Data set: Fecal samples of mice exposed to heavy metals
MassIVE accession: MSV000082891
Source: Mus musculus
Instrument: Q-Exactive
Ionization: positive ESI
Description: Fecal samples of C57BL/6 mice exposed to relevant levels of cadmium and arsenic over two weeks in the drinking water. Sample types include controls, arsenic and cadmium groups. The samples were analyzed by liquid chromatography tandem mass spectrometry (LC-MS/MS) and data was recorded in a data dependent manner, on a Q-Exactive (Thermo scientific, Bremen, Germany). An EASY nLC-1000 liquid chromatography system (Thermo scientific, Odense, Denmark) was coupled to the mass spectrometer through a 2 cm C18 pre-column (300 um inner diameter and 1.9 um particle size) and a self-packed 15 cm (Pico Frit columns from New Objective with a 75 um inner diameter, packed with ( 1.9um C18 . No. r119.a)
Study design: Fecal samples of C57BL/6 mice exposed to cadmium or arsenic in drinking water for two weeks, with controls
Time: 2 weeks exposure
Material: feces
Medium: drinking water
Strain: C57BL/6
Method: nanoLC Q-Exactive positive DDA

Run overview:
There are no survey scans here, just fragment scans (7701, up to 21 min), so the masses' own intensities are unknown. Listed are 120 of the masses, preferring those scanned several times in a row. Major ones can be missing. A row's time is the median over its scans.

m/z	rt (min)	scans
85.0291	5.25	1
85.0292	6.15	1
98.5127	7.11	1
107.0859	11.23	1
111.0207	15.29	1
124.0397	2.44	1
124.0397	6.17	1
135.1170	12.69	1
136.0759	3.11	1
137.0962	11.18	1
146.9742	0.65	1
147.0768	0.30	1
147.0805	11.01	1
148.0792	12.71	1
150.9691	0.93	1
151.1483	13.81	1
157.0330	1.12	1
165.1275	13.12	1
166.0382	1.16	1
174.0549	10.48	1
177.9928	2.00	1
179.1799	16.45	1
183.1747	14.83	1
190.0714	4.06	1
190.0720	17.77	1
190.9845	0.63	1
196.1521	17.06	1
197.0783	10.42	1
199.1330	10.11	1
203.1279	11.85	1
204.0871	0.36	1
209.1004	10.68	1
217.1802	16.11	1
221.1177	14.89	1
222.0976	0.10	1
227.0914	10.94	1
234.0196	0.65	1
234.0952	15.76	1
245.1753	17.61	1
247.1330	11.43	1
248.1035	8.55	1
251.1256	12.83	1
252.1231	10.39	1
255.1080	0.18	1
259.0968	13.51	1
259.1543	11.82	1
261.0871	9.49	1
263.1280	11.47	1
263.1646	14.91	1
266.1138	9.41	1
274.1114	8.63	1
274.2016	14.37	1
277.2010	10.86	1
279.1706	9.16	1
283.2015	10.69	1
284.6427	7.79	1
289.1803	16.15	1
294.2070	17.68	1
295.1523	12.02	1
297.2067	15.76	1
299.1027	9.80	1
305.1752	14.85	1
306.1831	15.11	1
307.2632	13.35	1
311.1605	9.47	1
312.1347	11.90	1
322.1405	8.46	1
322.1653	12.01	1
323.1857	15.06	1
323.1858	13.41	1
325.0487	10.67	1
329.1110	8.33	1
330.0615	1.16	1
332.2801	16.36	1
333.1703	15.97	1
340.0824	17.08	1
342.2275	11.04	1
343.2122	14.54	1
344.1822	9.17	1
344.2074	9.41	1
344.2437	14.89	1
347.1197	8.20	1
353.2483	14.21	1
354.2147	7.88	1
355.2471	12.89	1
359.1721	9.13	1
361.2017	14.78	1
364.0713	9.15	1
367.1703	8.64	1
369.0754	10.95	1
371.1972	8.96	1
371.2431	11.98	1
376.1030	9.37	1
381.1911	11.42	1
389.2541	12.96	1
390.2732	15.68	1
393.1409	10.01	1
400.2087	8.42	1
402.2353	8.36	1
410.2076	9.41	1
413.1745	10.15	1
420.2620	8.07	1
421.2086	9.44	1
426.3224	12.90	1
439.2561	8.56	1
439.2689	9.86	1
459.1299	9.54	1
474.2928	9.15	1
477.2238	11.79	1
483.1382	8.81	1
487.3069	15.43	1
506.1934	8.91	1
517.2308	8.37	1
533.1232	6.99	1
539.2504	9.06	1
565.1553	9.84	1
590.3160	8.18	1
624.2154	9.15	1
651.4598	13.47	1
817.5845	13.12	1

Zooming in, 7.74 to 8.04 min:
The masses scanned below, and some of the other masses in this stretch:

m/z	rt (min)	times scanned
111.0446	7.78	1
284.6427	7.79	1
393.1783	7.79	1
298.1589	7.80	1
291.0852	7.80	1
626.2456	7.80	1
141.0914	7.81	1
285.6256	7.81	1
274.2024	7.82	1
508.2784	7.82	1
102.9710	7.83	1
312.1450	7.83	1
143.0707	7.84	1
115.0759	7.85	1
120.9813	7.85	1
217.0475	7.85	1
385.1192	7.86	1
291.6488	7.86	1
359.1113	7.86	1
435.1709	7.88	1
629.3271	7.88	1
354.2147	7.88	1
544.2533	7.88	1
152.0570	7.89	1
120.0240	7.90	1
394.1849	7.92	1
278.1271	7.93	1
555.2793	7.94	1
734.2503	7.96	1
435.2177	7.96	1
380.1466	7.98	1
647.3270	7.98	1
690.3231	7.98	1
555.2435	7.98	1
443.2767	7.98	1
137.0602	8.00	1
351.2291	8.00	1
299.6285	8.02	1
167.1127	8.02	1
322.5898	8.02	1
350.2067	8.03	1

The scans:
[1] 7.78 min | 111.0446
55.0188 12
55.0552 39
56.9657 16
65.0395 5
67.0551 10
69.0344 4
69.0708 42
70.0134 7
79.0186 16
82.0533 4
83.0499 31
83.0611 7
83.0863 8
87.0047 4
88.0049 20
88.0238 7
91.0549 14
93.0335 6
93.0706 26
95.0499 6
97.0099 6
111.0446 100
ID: C6H7O2+; most likely C6H6O2 as [M+H]+. No structure assigned.

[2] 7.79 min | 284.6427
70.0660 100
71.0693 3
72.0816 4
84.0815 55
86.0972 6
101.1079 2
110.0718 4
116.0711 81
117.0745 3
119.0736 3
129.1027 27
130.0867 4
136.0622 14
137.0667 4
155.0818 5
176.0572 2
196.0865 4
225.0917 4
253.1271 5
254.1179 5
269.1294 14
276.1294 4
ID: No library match. No formula scored well. By mass alone: 84.0815 C5H10N+, 70.0660 C4H8N+. Commonly read as 84.0815 (lysine or pipecolate immonium), 70.0660 (proline immonium), though other structures fit.

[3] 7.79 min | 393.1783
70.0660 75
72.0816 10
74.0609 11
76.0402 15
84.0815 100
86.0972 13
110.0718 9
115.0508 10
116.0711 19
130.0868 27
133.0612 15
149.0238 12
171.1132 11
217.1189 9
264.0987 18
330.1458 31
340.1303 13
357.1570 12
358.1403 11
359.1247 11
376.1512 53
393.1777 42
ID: C18H25N4O6+; most likely C18H24N4O6 as [M+H]+. No structure assigned. Confidence 0.82.
Assigned peaks: m/z 70.0660 C4H8N+; m/z 72.0816 C4H10N+; m/z 74.0609 C3H8NO+; m/z 76.0402 C2H6NO2+; m/z 84.0815 C5H10N+; m/z 86.0972 C5H12N+; m/z 110.0718 C5H8N3+; m/z 115.0508 C4H7N2O2+; m/z 116.0711 C5H10NO2+; m/z 130.0868 C6H12NO2+; m/z 133.0612 C4H9N2O3+; m/z 149.0238 C8H5O3+; m/z 171.1132 C8H15N2O2+; m/z 217.1189 C9H17N2O4+; m/z 264.0987 C12H14N3O4+; m/z 330.1458 C17H20N3O4+; m/z 340.1303 C18H18N3O4+; m/z 357.1570 C18H21N4O4+; m/z 358.1403 C18H20N3O5+; m/z 376.1512 C18H22N3O6+; m/z 393.1777 C18H25N4O6+ precursor

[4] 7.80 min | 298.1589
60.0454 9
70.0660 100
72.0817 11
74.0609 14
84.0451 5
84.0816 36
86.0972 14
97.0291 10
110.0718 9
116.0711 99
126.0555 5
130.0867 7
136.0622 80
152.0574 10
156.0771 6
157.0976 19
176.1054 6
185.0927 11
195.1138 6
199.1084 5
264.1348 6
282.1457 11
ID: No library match. No formula scored well. By mass alone: 156.0771 C6H10N3O2+, 116.0711 C5H10NO2+, 97.0291 C5H5O2+, 86.0972 C5H12N+, 84.0816 C5H10N+, 84.0451 C4H6NO+, 74.0609 C3H8NO+, 72.0817 C4H10N+, 70.0660 C4H8N+, 60.0454 C2H6NO+. Commonly read as 84.0816 (lysine or pipecolate immonium), 70.0660 (proline immonium), though other structures fit.

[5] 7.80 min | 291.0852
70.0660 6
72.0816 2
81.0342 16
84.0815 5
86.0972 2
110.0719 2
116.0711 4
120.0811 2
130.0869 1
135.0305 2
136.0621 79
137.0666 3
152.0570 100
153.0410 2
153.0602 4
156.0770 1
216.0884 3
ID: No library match. No formula scored well. By mass alone: 84.0815 C5H10N+, 81.0342 C5H5O+, 70.0660 C4H8N+.

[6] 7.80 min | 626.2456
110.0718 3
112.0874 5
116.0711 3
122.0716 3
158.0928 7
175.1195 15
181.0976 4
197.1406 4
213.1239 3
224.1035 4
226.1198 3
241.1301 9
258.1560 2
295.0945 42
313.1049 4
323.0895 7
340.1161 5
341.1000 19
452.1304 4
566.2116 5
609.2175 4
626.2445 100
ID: C26H32N11O8+; most likely C26H31N11O8 as [M+H]+. No structure assigned. Confidence 0.82. Likely class: Carboxylic acids and derivatives.
Assigned peaks: m/z 110.0718 C5H8N3+; m/z 112.0874 C5H10N3+; m/z 116.0711 C5H10NO2+; m/z 122.0716 C6H8N3+; m/z 158.0928 C6H12N3O2+; m/z 175.1195 C6H15N4O2+; m/z 181.0976 C9H13N2O2+; m/z 197.1406 C9H17N4O+; m/z 213.1239 C10H17N2O3+; m/z 224.1035 C10H14N3O3+; m/z 226.1198 C10H16N3O3+; m/z 452.1304 C15H18N9O8+; m/z 566.2116 C25H28N9O7+; m/z 609.2175 C26H29N10O8+; m/z 626.2445 C26H32N11O8+ precursor
Possible structures for C26H31N11O8 [M+H]+ (probability): N=C(N)NCCCC(NC(=O)CCC(NC(=O)c1ccc(N(C=O)Cc2cnc3nc(N)[nH]c(=O)c3n2)cc1)C(=O)O)C(=O)O (in silico) 15%; none of these 85%

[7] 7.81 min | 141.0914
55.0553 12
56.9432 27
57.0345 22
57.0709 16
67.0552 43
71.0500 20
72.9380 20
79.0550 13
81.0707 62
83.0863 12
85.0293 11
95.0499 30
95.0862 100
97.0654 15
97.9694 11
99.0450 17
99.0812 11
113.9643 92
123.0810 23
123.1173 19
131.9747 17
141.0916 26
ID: C8H13O2+; most likely C8H12O2 as [M+H]+. No structure assigned. Confidence 0.86.
Assigned peaks: m/z 55.0553 C4H7+; m/z 57.0345 C3H5O+; m/z 57.0709 C4H9+; m/z 67.0552 C5H7+; m/z 71.0500 C4H7O+; m/z 79.0550 C6H7+; m/z 81.0707 C6H9+; m/z 83.0863 C6H11+; m/z 85.0293 C4H5O2+; m/z 95.0499 C6H7O+; m/z 95.0862 C7H11+; m/z 97.0654 C6H9O+; m/z 99.0450 C5H7O2+; m/z 99.0812 C6H11O+; m/z 123.0810 C8H11O+; m/z 141.0916 C8H13O2+ precursor

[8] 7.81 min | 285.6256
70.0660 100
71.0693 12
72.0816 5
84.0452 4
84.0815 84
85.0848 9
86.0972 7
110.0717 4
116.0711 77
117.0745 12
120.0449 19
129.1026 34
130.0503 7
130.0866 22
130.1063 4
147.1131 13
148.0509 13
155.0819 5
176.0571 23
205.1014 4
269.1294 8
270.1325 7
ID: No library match. No formula scored well. By mass alone: 84.0815 C5H10N+, 72.0816 C4H10N+, 70.0660 C4H8N+. Commonly read as 84.0815 (lysine or pipecolate immonium), 70.0660 (proline immonium), though other structures fit.

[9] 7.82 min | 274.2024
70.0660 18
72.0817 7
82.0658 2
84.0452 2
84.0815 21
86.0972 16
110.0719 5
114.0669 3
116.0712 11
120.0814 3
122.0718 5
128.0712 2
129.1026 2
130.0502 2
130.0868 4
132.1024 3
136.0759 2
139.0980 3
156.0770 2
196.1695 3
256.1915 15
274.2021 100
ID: C14H28NO4+; most likely C14H27NO4 as [M+H]+. No structure assigned. Confidence 0.81.
Assigned peaks: m/z 70.0660 C4H8N+; m/z 72.0817 C4H10N+; m/z 82.0658 C5H8N+; m/z 84.0452 C4H6NO+; m/z 84.0815 C5H10N+; m/z 86.0972 C5H12N+; m/z 116.0712 C5H10NO2+; m/z 120.0814 C8H10N+; m/z 128.0712 C6H10NO2+; m/z 130.0502 C5H8NO3+; m/z 130.0868 C6H12NO2+; m/z 132.1024 C6H14NO2+; m/z 136.0759 C8H10NO+; m/z 196.1695 C12H22NO+; m/z 256.1915 C14H26NO3+; m/z 274.2021 C14H28NO4+ precursor
Possible structures for C14H27NO4 [M+H]+ (probability): 2-(nonylamino)pentanedioic acid, CCCCCCCCCNC(CCC(=O)O)C(=O)O 11%; none of these 89%

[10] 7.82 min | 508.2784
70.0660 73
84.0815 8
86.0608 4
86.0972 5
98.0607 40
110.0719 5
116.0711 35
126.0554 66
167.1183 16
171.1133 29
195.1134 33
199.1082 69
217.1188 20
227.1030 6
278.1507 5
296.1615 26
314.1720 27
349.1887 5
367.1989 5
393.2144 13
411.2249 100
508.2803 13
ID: C24H38N5O7+; most likely C24H37N5O7 as [M+H]+. No structure assigned. Confidence 0.99. Likely class: Polypeptides.
Assigned peaks: m/z 70.0660 C4H8N+; m/z 84.0815 C5H10N+; m/z 86.0608 C4H8NO+; m/z 86.0972 C5H12N+; m/z 98.0607 C5H8NO+; m/z 110.0719 C5H8N3+; m/z 116.0711 C5H10NO2+; m/z 126.0554 C6H8NO2+; m/z 167.1183 C9H15N2O+; m/z 171.1133 C8H15N2O2+; m/z 195.1134 C10H15N2O2+; m/z 199.1082 C9H15N2O3+; m/z 217.1188 C9H17N2O4+; m/z 227.1030 C10H15N2O4+; m/z 278.1507 C14H20N3O3+; m/z 296.1615 C14H22N3O4+; m/z 314.1720 C14H24N3O5+; m/z 349.1887 C17H25N4O4+; m/z 367.1989 C17H27N4O5+; m/z 393.2144 C19H29N4O5+; m/z 411.2249 C19H31N4O6+; m/z 508.2803 C24H38N5O7+ precursor
Possible structures for C24H37N5O7 [M+H]+ (probability): CC(O)C(NC(=O)C1CCCN1C(=O)C1CCCN1C(=O)C1CCCN1)C(=O)N1CCCC1C(=O)O (in silico) 13%; CC(O)C(NC(=O)C1CCCN1C(=O)C1CCCN1)C(=O)N1CCCC1C(=O)N1CCCC1C(=O)O 10%; none of these 77%

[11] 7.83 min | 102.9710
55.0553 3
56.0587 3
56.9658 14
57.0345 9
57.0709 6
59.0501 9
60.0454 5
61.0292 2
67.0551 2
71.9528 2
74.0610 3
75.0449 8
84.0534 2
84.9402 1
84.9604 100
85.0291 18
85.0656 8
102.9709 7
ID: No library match. No formula scored well. Losses from the precursor: H2O to 84.9604, CH2O2 to 56.9658.

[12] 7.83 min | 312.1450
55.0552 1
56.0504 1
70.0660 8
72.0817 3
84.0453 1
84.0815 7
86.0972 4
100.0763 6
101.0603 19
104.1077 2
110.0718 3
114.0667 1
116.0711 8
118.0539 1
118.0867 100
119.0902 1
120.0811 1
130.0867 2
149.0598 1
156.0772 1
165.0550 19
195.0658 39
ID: Tentative composition C15H22NO6+. Confidence 0.66.
Assigned peaks: m/z 70.0660 C4H8N+; m/z 84.0815 C5H10N+; m/z 100.0763 C5H10NO+; m/z 101.0603 C5H9O2+; m/z 116.0711 C5H10NO2+; m/z 118.0867 C5H12NO2+; m/z 165.0550 C9H9O3+; m/z 195.0658 C10H11O4+

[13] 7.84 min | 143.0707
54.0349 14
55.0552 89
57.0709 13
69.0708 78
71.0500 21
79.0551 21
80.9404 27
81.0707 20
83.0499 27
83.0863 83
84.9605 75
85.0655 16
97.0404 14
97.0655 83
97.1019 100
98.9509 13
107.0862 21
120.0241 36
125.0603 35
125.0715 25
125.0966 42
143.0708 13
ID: C7H11O3+; most likely C7H10O3 as [M+H]+. No structure assigned. Confidence 0.75.
Assigned peaks: m/z 55.0552 C4H7+; m/z 57.0709 C4H9+; m/z 69.0708 C5H9+; m/z 71.0500 C4H7O+; m/z 79.0551 C6H7+; m/z 81.0707 C6H9+; m/z 83.0499 C5H7O+; m/z 85.0655 C5H9O+; m/z 97.0655 C6H9O+; m/z 125.0603 C7H9O2+; m/z 143.0708 C7H11O3+ precursor

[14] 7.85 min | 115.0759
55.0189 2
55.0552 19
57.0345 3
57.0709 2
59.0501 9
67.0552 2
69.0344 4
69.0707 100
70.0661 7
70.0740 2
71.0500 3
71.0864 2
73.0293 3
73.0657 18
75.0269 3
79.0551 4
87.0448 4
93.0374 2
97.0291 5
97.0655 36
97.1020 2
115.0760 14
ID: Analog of Mevalolactone (CC1(O)CCOC(=O)C1); mass difference -15.9949, -O. Likely C6H10O2, observed as [M+H]+. Suggests one oxygen fewer (a deoxy form). The formula is firmer than the structure.
Assigned peaks: m/z 55.0552 C4H7+; m/z 57.0709 C4H9+; m/z 59.0501 C3H7O+; m/z 67.0552 C5H7+; m/z 69.0344 C4H5O+; m/z 69.0707 C5H9+; m/z 71.0500 C4H7O+; m/z 73.0657 C4H9O+; m/z 79.0551 C6H7+; m/z 87.0448 C4H7O2+; m/z 97.0655 C6H9O+; m/z 115.0760 C6H11O2+ precursor

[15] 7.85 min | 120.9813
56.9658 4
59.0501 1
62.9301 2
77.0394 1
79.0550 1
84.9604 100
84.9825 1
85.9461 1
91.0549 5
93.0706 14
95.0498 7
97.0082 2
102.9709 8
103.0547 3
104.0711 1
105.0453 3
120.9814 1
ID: Reads as inorganic or metal-containing ion. Confidence 0.80.

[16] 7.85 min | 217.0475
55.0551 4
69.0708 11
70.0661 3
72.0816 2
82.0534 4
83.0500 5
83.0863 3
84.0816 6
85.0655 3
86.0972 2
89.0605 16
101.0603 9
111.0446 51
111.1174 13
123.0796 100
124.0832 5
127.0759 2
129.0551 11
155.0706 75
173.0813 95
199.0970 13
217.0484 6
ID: Ion formula C10H10NaO4+; adduct and structure open. Another ion of the same compound would help confirm this. Some main peaks are unassigned, so the spectrum may be mixed.

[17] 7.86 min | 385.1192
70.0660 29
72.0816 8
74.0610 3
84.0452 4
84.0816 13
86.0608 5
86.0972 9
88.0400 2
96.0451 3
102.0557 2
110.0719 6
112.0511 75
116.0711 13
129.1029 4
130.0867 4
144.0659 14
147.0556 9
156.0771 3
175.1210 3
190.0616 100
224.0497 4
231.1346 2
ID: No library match. Ranked ion formulas (unconfirmed): C15H21N4O6S+, score 0.10. By mass alone: 144.0659 C6H10NO3+, 116.0711 C5H10NO2+, 86.0972 C5H12N+, 84.0816 C5H10N+, 72.0816 C4H10N+, 70.0660 C4H8N+. Commonly read as 70.0660 (proline immonium), though other structures fit.

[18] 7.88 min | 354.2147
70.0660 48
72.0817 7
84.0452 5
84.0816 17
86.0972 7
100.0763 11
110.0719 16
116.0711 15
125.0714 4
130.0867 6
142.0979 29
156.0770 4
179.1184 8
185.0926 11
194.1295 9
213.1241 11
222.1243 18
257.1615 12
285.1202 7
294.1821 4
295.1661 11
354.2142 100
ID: C16H28N5O4+; most likely C16H27N5O4 as [M+H]+. No structure assigned. Confidence 0.98.
Assigned peaks: m/z 70.0660 C4H8N+; m/z 72.0817 C4H10N+; m/z 84.0452 C4H6NO+; m/z 84.0816 C5H10N+; m/z 86.0972 C5H12N+; m/z 100.0763 C5H10NO+; m/z 110.0719 C5H8N3+; m/z 116.0711 C5H10NO2+; m/z 125.0714 C6H9N2O+; m/z 130.0867 C6H12NO2+; m/z 142.0979 C6H12N3O+; m/z 156.0770 C6H10N3O2+; m/z 179.1184 C10H15N2O+; m/z 185.0926 C8H13N2O3+; m/z 194.1295 C10H16N3O+; m/z 213.1241 C10H17N2O3+; m/z 222.1243 C11H16N3O2+; m/z 257.1615 C11H21N4O3+; m/z 294.1821 C15H24N3O3+; m/z 295.1661 C15H23N2O4+; m/z 354.2142 C16H28N5O4+ precursor

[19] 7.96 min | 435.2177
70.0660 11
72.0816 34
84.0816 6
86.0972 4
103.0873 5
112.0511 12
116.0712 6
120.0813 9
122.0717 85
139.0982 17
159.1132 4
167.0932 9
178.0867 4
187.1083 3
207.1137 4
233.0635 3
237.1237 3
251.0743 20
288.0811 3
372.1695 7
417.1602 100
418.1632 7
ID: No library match. No formula scored well. By mass alone: 139.0982 C6H11N4+, 122.0717 C6H8N3+, 120.0813 C8H10N+, 116.0712 C5H10NO2+, 112.0511 C4H6N3O+, 103.0873 C4H11N2O+, 84.0816 C5H10N+, 72.0816 C4H10N+, 70.0660 C4H8N+.

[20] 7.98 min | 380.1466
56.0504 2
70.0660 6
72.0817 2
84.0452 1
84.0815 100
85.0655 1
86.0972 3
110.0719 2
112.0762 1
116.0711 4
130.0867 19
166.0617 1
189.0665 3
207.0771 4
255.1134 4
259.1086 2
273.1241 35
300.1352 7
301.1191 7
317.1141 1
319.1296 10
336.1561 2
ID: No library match. Ranked ion formulas (unconfirmed): C17H22N3O7+, score 0.29. By mass alone: 84.0815 C5H10N+, 70.0660 C4H8N+. Commonly read as 84.0815 (lysine or pipecolate immonium), though other structures fit.

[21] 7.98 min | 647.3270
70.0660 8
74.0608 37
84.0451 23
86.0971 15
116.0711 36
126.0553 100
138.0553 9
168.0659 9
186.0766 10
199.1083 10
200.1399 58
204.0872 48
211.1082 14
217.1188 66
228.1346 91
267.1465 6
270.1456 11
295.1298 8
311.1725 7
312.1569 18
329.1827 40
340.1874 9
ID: Ion formula C27H47N6O12+; adduct and structure open. Confidence 1.00. Likely class: Carboxylic acids and derivatives.
Assigned peaks: m/z 70.0660 C4H8N+; m/z 74.0608 C3H8NO+; m/z 84.0451 C4H6NO+; m/z 86.0971 C5H12N+; m/z 116.0711 C5H10NO2+; m/z 126.0553 C6H8NO2+; m/z 138.0553 C7H8NO2+; m/z 168.0659 C8H10NO3+; m/z 186.0766 C8H12NO4+; m/z 199.1083 C9H15N2O3+; m/z 200.1399 C9H18N3O2+; m/z 204.0872 C8H14NO5+; m/z 211.1082 C10H15N2O3+; m/z 217.1188 C9H17N2O4+; m/z 228.1346 C10H18N3O3+; m/z 270.1456 C12H20N3O4+; m/z 295.1298 C14H19N2O5+; m/z 312.1569 C14H22N3O5+; m/z 340.1874 C16H26N3O5+

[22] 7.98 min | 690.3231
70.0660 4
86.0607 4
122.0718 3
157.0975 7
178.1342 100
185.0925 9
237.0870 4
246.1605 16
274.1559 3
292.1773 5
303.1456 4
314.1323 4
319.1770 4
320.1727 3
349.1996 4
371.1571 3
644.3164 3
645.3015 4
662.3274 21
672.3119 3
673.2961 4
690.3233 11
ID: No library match. No formula scored well.

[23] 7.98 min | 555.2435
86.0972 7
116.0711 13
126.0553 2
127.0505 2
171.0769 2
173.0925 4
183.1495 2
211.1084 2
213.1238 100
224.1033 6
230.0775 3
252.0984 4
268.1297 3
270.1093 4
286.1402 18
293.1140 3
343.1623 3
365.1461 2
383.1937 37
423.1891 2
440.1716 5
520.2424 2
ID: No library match. No formula scored well. By mass alone: 116.0711 C5H10NO2+, 86.0972 C5H12N+.

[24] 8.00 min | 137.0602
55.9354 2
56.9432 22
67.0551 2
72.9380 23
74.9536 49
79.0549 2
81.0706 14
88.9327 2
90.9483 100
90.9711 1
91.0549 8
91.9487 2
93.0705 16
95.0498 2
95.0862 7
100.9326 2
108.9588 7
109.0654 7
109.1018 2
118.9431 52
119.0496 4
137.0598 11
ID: Reads as inorganic or metal-containing ion. Confidence 0.80.

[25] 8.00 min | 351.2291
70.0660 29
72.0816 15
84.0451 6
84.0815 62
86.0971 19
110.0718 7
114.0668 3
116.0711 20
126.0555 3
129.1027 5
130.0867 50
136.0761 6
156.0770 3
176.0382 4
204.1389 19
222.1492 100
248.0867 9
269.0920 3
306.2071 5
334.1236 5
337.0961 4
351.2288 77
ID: C19H31N2O4+; most likely C19H30N2O4 as [M+H]+. No structure assigned. Confidence 0.75.
Assigned peaks: m/z 70.0660 C4H8N+; m/z 72.0816 C4H10N+; m/z 84.0451 C4H6NO+; m/z 84.0815 C5H10N+; m/z 86.0971 C5H12N+; m/z 116.0711 C5H10NO2+; m/z 129.1027 C6H13N2O+; m/z 130.0867 C6H12NO2+; m/z 136.0761 C8H10NO+; m/z 204.1389 C13H18NO+; m/z 222.1492 C13H20NO2+; m/z 306.2071 C18H28NO3+; m/z 351.2288 C19H31N2O4+ precursor

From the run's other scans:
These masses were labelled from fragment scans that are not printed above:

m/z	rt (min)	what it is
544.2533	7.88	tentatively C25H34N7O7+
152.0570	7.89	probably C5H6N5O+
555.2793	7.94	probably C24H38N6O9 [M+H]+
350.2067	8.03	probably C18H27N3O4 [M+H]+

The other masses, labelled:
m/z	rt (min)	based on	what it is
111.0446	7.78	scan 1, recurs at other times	probably C6H6O2 [M+H]+ (perhaps background, or a peak's tail)
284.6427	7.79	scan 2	unknown
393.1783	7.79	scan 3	probably C18H24N4O6 [M+H]+
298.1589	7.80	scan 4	unknown
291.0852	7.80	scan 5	unknown
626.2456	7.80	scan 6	probably C26H31N11O8 [M+H]+
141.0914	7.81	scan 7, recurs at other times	probably C8H12O2 [M+H]+ (perhaps background, or a peak's tail)
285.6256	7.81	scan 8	unknown
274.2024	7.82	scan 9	probably C14H27NO4 [M+H]+
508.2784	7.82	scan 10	probably C24H37N5O7 [M+H]+
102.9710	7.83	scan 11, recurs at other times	unknown (perhaps background, or a peak's tail)
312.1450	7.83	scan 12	tentatively C15H22NO6+
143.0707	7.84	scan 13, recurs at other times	probably C7H10O3 [M+H]+ (perhaps background, or a peak's tail)
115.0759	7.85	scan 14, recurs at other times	probably C6H10O2 [M+H]+ (perhaps background, or a peak's tail)
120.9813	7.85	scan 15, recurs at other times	probably an inorganic or metal-containing ion (perhaps background, or a peak's tail)
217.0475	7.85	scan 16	probably C10H10NaO4+ (the spectrum may be mixed)
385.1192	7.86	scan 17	unknown
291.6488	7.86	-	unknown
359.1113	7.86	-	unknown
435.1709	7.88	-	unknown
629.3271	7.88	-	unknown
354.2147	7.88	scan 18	probably C16H27N5O4 [M+H]+
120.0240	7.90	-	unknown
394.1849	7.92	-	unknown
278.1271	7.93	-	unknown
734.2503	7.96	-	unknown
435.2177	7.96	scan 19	unknown
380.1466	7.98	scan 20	unknown
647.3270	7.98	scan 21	C27H47N6O12+
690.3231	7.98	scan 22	unknown
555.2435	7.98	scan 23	unknown
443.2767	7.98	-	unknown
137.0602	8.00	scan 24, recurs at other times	probably an inorganic or metal-containing ion (perhaps background, or a peak's tail)
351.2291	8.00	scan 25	probably C19H30N2O4 [M+H]+
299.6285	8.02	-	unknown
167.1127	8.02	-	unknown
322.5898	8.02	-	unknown